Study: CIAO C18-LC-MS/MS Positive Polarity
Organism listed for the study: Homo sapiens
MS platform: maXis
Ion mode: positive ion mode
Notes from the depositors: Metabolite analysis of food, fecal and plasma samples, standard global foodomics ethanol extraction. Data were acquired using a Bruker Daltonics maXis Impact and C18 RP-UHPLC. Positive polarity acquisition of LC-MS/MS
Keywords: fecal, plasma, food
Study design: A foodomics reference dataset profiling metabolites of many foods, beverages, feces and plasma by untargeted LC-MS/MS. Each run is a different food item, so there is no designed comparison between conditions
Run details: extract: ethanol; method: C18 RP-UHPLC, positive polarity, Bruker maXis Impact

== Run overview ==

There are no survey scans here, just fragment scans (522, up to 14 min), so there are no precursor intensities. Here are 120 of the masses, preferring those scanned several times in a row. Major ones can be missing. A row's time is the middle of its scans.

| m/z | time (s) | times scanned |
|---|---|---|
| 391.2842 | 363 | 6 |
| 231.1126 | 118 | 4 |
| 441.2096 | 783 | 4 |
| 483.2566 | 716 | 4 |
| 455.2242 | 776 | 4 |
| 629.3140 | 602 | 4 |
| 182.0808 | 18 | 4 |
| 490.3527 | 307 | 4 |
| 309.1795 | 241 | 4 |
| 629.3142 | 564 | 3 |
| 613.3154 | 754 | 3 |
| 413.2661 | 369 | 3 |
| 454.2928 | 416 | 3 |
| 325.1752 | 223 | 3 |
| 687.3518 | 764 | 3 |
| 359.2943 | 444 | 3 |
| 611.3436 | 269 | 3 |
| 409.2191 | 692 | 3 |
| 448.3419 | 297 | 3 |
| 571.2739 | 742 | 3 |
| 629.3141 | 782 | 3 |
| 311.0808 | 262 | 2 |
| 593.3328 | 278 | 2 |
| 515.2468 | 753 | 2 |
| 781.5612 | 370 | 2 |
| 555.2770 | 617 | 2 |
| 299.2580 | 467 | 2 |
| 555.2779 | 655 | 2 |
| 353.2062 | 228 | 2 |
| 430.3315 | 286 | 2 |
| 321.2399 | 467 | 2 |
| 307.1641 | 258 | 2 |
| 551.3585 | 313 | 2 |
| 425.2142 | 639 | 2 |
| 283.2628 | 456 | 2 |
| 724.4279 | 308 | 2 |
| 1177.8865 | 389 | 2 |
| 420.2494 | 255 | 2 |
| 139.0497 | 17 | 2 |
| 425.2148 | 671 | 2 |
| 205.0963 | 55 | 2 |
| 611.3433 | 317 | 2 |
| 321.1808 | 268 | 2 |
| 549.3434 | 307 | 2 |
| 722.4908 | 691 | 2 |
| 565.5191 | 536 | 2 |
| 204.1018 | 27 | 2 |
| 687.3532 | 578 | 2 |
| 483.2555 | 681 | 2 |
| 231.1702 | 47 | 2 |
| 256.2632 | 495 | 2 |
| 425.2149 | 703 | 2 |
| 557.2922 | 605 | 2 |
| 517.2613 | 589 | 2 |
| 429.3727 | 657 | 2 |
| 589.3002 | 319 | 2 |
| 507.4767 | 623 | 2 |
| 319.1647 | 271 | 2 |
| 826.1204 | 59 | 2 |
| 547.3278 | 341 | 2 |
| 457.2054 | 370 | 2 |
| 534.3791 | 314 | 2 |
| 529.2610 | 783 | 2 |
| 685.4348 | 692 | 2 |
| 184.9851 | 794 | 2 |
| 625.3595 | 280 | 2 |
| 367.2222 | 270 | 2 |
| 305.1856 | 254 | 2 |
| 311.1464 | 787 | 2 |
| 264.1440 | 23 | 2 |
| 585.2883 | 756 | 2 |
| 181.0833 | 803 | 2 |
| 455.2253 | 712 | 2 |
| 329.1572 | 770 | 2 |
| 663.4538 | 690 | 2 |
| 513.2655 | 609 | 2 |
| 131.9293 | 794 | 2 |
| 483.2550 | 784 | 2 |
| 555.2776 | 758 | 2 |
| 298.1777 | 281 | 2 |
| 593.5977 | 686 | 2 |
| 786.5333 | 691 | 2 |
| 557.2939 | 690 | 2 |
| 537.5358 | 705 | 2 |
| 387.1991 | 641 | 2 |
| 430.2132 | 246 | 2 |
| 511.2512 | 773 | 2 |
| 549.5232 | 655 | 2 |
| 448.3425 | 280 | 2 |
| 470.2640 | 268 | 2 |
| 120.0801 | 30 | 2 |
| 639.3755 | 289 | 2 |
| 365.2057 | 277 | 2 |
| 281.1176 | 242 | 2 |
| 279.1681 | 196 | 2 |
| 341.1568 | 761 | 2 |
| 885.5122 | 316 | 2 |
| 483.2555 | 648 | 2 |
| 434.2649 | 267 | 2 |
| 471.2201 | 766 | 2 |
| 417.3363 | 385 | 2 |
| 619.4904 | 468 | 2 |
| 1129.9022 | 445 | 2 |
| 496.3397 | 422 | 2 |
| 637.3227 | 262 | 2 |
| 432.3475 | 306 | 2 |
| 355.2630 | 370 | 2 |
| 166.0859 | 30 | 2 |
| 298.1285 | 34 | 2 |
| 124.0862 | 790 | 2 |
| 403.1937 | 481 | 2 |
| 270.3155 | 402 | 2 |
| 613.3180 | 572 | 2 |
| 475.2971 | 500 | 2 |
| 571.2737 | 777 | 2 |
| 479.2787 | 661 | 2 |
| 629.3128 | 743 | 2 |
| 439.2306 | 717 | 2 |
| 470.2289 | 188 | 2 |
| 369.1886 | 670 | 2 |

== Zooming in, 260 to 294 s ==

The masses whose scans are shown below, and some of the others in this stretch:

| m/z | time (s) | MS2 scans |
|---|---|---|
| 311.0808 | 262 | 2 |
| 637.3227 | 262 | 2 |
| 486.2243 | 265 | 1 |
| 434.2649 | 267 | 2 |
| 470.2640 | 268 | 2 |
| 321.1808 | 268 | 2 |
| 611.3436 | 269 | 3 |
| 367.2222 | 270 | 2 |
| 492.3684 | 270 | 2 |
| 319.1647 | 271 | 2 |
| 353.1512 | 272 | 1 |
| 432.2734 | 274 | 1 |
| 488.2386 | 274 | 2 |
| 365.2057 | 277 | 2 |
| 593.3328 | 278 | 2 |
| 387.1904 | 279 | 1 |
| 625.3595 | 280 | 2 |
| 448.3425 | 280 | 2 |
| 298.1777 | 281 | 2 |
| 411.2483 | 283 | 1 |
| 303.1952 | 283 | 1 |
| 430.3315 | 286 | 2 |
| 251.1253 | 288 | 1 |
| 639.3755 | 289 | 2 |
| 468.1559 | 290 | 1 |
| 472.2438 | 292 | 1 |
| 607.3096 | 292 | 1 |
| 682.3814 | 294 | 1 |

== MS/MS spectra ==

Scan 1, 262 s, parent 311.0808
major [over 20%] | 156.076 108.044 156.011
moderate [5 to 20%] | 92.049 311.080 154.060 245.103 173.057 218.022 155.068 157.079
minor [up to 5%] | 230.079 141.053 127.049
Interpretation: Likely Sulfadimethoxine, COc1cc(NS(=O)(=O)c2ccc(N)cc2)nc(OC)n1 (C12H14N4O4S, [M+H]+). Likely class: Benzene and substituted derivatives.
Ranked candidates for C12H14N4O4S [M+H]+:
Sulfadimethoxine, COc1cc(NS(=O)(=O)c2ccc(N)cc2)nc(OC)n1 (79%)
sulphamoprine, COc1cc(OC)nc(NS(=O)(=O)c2ccc(N)cc2)n1 (9%)
Sulfadoxine, COc1ncnc(NS(=O)(=O)c2ccc(N)cc2)c1OC (5%)
not listed (7%)
Fragment ions:
92.049 C6H6N+ from *c1ccc(N)cc1
108.044 C6H6NO+
154.060 C6H8N3O2+ from *Nc1cc(OC)nc(OC)n1
156.011 C6H6NO2S+ from *S(=O)(=O)c1ccc(N)cc1
156.076 C6H10N3O2+ from *Nc1cc(OC)nc(OC)n1
218.022 C6H8N3O4S+ from *S(=O)(=O)Nc1cc(OC)nc(OC)n1
245.103 C12H13N4O2+ loss of H2O2S
311.080 C12H15N4O4S+ (precursor)

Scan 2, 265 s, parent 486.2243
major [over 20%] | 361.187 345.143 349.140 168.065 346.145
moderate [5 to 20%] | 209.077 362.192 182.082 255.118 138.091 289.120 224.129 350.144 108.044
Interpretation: Low-mass fragments fit 168.065 C8H10NO3+, 138.091 C8H12NO+, 108.044 C6H6NO+.

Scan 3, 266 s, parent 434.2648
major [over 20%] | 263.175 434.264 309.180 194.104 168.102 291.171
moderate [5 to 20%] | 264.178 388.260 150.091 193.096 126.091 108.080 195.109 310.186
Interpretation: Ion formula C23H36N3O5+; adduct and structure open.
Fragment ions:
108.080 C7H10N+
126.091 C7H12NO+
150.091 C9H12NO+
168.102 C9H14NO2+
193.096 C10H13N2O2+
194.104 C10H14N2O2+•
263.175 C15H23N2O2+ loss of C8H13NO3
309.180 C16H25N2O4+ loss of C7H11NO
434.264 C23H36N3O5+ (precursor)

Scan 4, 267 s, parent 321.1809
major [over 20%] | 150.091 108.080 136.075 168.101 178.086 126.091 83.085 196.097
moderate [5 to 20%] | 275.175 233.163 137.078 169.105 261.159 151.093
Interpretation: Likely formula C17H24N2O4 ([M+H]+, ion C17H25N2O4+).
Fragment ions:
83.085 C6H11+
108.080 C7H10N+
126.091 C7H12NO+ loss of C10H13NO3
136.075 C8H10NO+ loss of C9H15NO3
150.091 C9H12NO+ loss of C8H13NO3
168.101 C9H14NO2+ loss of C8H11NO2
178.086 C10H12NO2+ loss of C7H13NO2
196.097 C10H14NO3+ loss of C7H11NO
233.163 C14H21N2O+ loss of C3H4O3
261.159 C15H21N2O2+ loss of C2H4O2
275.175 C16H23N2O2+ loss of CH2O2

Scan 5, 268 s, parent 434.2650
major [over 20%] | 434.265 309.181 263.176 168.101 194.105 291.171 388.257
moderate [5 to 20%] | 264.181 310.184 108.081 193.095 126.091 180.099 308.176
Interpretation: Ion formula C23H36N3O5+; adduct and structure open.

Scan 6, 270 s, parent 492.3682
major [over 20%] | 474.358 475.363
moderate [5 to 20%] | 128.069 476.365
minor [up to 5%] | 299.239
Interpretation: Likely formula C29H49NO5 ([M+H]+, ion C29H50NO5+).

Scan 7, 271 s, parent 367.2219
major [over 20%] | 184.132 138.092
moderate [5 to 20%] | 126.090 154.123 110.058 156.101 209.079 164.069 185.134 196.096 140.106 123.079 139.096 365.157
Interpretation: Likely formula C19H30N2O5 ([M+H]+, ion C19H31N2O5+). A better scan would help confirm this.
Fragment ions:
138.092 C8H12NO+
140.106 C8H14NO+
154.123 C9H16NO+
156.101 C8H14NO2+
164.069 C9H10NO2+
184.132 C10H18NO2+ loss of C9H13NO3
196.096 C10H14NO3+ loss of C9H17NO2

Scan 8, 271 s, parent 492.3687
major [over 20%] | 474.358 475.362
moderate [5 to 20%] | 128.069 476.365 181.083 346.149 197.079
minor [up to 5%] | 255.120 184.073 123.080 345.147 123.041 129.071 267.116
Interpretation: Likely formula C29H49NO5 ([M+H]+, ion C29H50NO5+).

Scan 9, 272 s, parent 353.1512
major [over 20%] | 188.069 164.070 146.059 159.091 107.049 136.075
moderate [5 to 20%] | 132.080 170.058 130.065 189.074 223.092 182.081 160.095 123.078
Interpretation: Low-mass fragments fit 159.091 C10H11N2+, 136.075 C8H10NO+, 132.080 C9H10N+, 130.065 C9H8N+, 107.049 C7H7O+.

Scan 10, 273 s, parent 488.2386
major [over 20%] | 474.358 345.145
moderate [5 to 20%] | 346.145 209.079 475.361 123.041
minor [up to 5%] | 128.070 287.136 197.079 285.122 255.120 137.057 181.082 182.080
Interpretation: Ion formula C25H34N3O7+; adduct and structure open. A better scan would help confirm this. Some main peaks are unassigned, so the spectrum may be mixed.

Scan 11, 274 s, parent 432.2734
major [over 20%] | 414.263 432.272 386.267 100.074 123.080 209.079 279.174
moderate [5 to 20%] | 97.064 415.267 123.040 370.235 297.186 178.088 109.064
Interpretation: Ion formula C25H38NO5+; adduct and structure open. A better scan would help confirm this.
Fragment ions:
97.064 C6H9O+
100.074 C5H10NO+
109.064 C7H9O+
370.235 C23H32NO3+ loss of C2H6O2
386.267 C24H36NO3+ loss of CH2O2
414.263 C25H36NO4+ loss of H2O
432.272 C25H38NO5+ (precursor)

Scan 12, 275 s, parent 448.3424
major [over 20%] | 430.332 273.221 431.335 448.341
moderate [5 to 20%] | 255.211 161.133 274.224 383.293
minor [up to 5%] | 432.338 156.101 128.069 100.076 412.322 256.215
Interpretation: Ion formula C27H46NO4+; adduct and structure open.

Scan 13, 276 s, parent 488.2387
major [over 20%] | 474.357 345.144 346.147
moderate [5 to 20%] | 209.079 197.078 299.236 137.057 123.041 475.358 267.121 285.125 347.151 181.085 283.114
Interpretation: Ion formula C25H34N3O7+; adduct and structure open. A better scan would help confirm this.
Fragment ions:
267.121 C14H19O5+
299.236 C21H31O+ loss of C4H3N3O6
345.144 C18H21N2O5+ loss of C7H13NO2

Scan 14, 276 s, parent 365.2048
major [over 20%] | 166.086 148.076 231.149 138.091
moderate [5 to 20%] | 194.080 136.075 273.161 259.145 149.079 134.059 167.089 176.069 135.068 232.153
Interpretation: Best ion formula, uncertain: C19H29N2O5+.
Fragment ions:
134.059 C8H8NO+
136.075 C8H10NO+
138.091 C8H12NO+
148.076 C9H10NO+
166.086 C9H12NO2+ loss of C10H17NO3
176.069 C10H10NO2+ loss of C9H19NO3
194.080 C10H12NO3+ loss of C9H17NO2
231.149 C14H19N2O+ loss of C5H10O4

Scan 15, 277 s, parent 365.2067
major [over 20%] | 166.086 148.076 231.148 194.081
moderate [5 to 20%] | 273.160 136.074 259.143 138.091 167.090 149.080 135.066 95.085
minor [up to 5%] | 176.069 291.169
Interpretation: Best ion formula, uncertain: C19H29N2O5+.
Fragment ions:
95.085 C7H11+
138.091 C8H12NO+
148.076 C9H10NO+
166.086 C9H12NO2+ loss of C10H17NO3
176.069 C10H10NO2+ loss of C9H19NO3
194.081 C10H12NO3+ loss of C9H17NO2
231.148 C14H19N2O+ loss of C5H10O4
259.143 C15H19N2O2+ loss of C4H10O3
273.160 C16H21N2O2+ loss of C3H8O3
291.169 C16H23N2O3+ loss of C3H6O2

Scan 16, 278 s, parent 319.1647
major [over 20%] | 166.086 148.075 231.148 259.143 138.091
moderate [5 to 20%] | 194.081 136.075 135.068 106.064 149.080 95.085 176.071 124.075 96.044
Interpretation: Likely formula C17H22N2O4 ([M+H]+, ion C17H23N2O4+).
Fragment ions:
95.085 C7H11+
96.044 C5H6NO+
106.064 C7H8N+
124.075 C7H10NO+ loss of C10H13NO3
135.068 C8H9NO+•
136.075 C8H10NO+ loss of C9H13NO3
138.091 C8H12NO+ loss of C9H11NO3
148.075 C9H10NO+ loss of C8H13NO3
166.086 C9H12NO2+ loss of C8H11NO2
194.081 C10H12NO3+ loss of C7H11NO
231.148 C14H19N2O+ loss of C3H4O3
259.143 C15H19N2O2+ loss of C2H4O2

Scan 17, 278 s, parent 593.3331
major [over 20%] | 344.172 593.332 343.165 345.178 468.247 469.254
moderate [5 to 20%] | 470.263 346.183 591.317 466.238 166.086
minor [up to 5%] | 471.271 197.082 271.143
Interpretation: Likely formula C33H44N4O6 ([M+H]+, ion C33H45N4O6+). Likely class: Tetrapyrroles and derivatives.
Ranked candidates for C33H44N4O6 [M+H]+:
CCC1=C(C)C(=O)NC1CC1=NC(=Cc2[nH]c(CC3NC(=O)C(CC)C3C)c(C)c2CCC(=O)O)C(CCC(=O)O)=C1C (in silico) (12%)
CCC=C(C)C(Cc1[nH]c(C=C2N=C(CC3NC(=O)C(C)=C3CC)C(C)=C2CCC(=O)O)c(CCC(=O)O)c1C)NC=O (4%)
not listed (84%)
Fragment ions:
166.086 C9H12NO2+
271.143 C16H19N2O2+
343.165 C19H23N2O4+
344.172 C19H24N2O4+•
345.178 C19H25N2O4+
468.247 C26H34N3O5+ loss of C7H11NO
469.254 C26H35N3O5+•
470.263 C26H36N3O5+ loss of C7H9NO
593.332 C33H45N4O6+ (precursor)

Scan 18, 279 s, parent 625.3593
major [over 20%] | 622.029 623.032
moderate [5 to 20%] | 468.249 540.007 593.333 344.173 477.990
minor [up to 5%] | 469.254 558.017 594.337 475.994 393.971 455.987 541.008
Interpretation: Ion formula C34H49N4O7+; adduct and structure open. A better scan would help confirm this. Some main peaks are unassigned, so the spectrum may be mixed.

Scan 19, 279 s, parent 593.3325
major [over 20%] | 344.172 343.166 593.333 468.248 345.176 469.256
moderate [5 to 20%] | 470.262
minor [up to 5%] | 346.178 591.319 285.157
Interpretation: Likely formula C33H44N4O6 ([M+H]+, ion C33H45N4O6+).
Ranked candidates for C33H44N4O6 [M+H]+:
CCC1=C(C)C(=O)NC1CC1=NC(=Cc2[nH]c(CC3NC(=O)C(CC)C3C)c(C)c2CCC(=O)O)C(CCC(=O)O)=C1C (in silico) (12%)
CCC=C(C)C(Cc1[nH]c(C=C2N=C(CC3NC(=O)C(C)=C3CC)C(C)=C2CCC(=O)O)c(CCC(=O)O)c1C)NC=O (4%)
not listed (84%)
Fragment ions:
343.166 C22H21N3O+•
344.172 C19H24N2O4+•
468.248 C26H34N3O5+ loss of C7H11NO
469.256 C28H37O6+ loss of C5H8N4
470.262 C26H36N3O5+ loss of C7H9NO
593.333 C33H45N4O6+ (precursor)

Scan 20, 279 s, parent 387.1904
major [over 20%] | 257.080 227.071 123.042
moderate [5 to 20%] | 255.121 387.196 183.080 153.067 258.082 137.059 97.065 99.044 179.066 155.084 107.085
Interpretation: Low-mass fragments fit 107.085 C8H11+, 99.044 C5H7O2+, 97.065 C6H9O+.

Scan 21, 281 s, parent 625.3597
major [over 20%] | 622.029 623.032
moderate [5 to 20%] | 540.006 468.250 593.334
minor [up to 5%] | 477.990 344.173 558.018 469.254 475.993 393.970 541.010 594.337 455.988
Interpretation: Ion formula C34H49N4O7+; adduct and structure open. A better scan would help confirm this. Some main peaks are unassigned, so the spectrum may be mixed.

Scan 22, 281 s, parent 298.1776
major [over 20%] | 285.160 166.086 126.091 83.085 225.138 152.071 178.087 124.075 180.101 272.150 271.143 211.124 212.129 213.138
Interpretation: Low-mass fragments fit 126.091 C7H12NO+, 124.075 C7H10NO+, 83.085 C6H11+.

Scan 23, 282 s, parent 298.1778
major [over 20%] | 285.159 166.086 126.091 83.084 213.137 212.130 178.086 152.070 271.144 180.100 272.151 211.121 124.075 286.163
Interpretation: Low-mass fragments fit 166.086 C9H12NO2+, 152.070 C8H10NO2+, 126.091 C7H12NO+, 124.075 C7H10NO+.

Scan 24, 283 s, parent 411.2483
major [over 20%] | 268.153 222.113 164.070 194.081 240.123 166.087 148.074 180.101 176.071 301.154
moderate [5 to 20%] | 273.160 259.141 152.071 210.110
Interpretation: Likely formula C21H34N2O6 ([M+H]+, ion C21H35N2O6+).
Fragment ions:
164.070 C9H10NO2+
176.071 C10H10NO2+
180.101 C10H14NO2+
194.081 C10H12NO3+
268.153 C14H22NO4+ loss of C7H13NO2

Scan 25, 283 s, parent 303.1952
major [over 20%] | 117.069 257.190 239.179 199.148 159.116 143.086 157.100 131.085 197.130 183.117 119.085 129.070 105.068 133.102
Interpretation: Ion formula C19H27O3+; adduct and structure open.
Fragment ions:
117.069 C9H9+ loss of C10H18O3
119.085 C9H11+ loss of C10H16O3
129.070 C10H9+ loss of C9H18O3
131.085 C10H11+ loss of C9H16O3
143.086 C11H11+ loss of C8H16O3
157.100 C12H13+ loss of C7H14O3
159.116 C12H15+ loss of C7H12O3
183.117 C14H15+ loss of C5H12O3
199.148 C15H19+ loss of C4H8O3

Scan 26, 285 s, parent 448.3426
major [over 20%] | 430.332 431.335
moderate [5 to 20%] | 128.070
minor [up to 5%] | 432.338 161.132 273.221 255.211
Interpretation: Best ion formula, uncertain: C27H46NO4+. A better scan would help confirm this.

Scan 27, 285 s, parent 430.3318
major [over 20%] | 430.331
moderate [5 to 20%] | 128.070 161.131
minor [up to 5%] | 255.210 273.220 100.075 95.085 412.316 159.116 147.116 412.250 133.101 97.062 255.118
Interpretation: Likely formula C27H43NO3 ([M+H]+, ion C27H44NO3+).
Fragment ions:
95.085 C7H11+
100.075 C5H10NO+
128.070 C6H10NO2+
133.101 C10H13+
147.116 C11H15+
159.116 C12H15+
161.131 C12H17+
255.210 C19H27+ loss of C8H17NO3
273.220 C19H29O+ loss of C8H15NO2
430.331 C27H44NO3+ (precursor)

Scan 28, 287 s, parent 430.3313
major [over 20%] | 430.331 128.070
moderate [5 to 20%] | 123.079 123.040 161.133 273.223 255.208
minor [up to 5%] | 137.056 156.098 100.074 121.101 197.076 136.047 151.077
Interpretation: Ion formula C27H44NO3+; adduct and structure open.

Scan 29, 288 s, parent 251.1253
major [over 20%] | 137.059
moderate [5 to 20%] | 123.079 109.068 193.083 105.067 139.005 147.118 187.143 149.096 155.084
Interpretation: Best ion formula, uncertain: C12H20NaO4+.
Fragment ions:
149.096 C10H13O+
193.083 C9H14NaO3+ loss of C3H6O

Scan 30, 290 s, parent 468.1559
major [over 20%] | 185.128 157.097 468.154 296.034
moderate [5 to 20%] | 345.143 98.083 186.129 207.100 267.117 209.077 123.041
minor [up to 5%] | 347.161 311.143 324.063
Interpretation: Likely formula C22H24F3N3O3S ([M+H]+, ion C22H25F3N3O3S+).
Ranked candidates for C22H24F3N3O3S [M+H]+:
O=C(O)CN1CCN(CCCN2c3ccc(O)cc3Sc3ccc(C(F)(F)F)cc32)CC1 (in silico) (14%)
O=C(O)CN1CCN(CCCN2c3ccccc3S(=O)c3ccc(C(F)(F)F)cc32)CC1 (in silico) (7%)
not listed (79%)
Fragment ions:
157.097 C7H13N2O2+
185.128 C9H17N2O2+
296.034 C14H9F3NOS+ loss of C8H16N2O2
347.161 C21H22F3O+ loss of CH3N3O2S
468.154 C22H25F3N3O3S+ (precursor)

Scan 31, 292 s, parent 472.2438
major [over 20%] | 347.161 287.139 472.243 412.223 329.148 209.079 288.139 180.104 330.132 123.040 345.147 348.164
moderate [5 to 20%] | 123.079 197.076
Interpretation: Ion formula C25H34N3O6+; adduct and structure open. A better scan would help confirm this.

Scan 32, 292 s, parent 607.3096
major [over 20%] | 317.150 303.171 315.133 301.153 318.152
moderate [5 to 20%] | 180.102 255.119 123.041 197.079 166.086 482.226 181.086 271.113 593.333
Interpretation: Likely formula C33H42N4O7 ([M+H]+, ion C33H43N4O7+). Likely class: Tetrapyrroles and derivatives.
Ranked candidates for C33H42N4O7 [M+H]+:
C=CC1=C(C)C(Cc2[nH]c(Cc3[nH]c(C=C4NC(=O)C(C)C4CC)c(C)c3CCC(=O)O)c(CC(O)C(=O)O)c2C)NC1=O (8%)
C=CC1=C(C)C(Cc2[nH]c(Cc3[nH]c(C=C4NC(=O)C(C)C4CCO)c(C)c3CCC(=O)O)c(CCC(=O)O)c2C)NC1=O (4%)
C=CC1=C(C)C(Cc2[nH]c(Cc3[nH]c(C=C4NC(=O)C(C)C4C(C)O)c(C)c3CCC(=O)O)c(CCC(=O)O)c2C)NC1=O (4%)
CC=C1C(=O)NC(Cc2[nH]c(Cc3[nH]c(C=C4NC(=O)C(C)C4CC)c(C)c3CCC(=O)O)c(CCC(=O)O)c2C)C1=CO (3%)
not listed (81%)
Fragment ions:
166.086 C9H12NO2+
180.102 C10H14NO2+
301.153 C17H21N2O3+
303.171 C20H21N3+•
315.133 C17H19N2O4+
317.150 C20H19N3O+•
482.226 C26H32N3O6+ loss of C7H11NO

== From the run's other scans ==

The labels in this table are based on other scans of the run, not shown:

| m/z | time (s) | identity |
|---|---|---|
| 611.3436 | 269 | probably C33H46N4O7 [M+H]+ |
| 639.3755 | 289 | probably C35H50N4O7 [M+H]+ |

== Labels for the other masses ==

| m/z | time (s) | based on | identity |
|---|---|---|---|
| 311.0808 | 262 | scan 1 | likely Sulfadimethoxine, C12H14N4O4S [M+H]+, often an added standard |
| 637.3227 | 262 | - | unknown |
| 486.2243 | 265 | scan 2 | unknown |
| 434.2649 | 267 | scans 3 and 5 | C23H36N3O5+ |
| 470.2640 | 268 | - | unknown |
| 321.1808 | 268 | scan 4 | probably C17H24N2O4 [M+H]+ |
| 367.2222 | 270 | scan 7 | probably C19H30N2O5 [M+H]+ |
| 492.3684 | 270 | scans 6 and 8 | probably C29H49NO5 [M+H]+ |
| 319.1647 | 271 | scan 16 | probably C17H22N2O4 [M+H]+ |
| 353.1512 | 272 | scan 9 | unknown |
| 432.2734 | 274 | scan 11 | probably C25H38NO5+ |
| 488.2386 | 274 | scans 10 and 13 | probably C25H34N3O7+ (the spectrum may be mixed) |
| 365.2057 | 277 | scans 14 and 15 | tentatively C19H29N2O5+ |
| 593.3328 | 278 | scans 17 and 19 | probably C33H44N4O6 [M+H]+ |
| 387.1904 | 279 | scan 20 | unknown |
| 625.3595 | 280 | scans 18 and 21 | probably C34H49N4O7+ (the spectrum may be mixed) |
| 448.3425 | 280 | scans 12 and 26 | probably C27H46NO4+ |
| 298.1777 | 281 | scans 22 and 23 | unknown |
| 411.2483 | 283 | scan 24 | probably C21H34N2O6 [M+H]+ |
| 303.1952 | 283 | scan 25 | C19H27O3+ |
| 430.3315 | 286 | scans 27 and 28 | probably C27H43NO3 [M+H]+ |
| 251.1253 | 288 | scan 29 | tentatively C12H20NaO4+ |
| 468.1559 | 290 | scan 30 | probably C22H24F3N3O3S [M+H]+ |
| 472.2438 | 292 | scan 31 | probably C25H34N3O6+ |
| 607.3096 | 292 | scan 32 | probably C33H42N4O7 [M+H]+ |
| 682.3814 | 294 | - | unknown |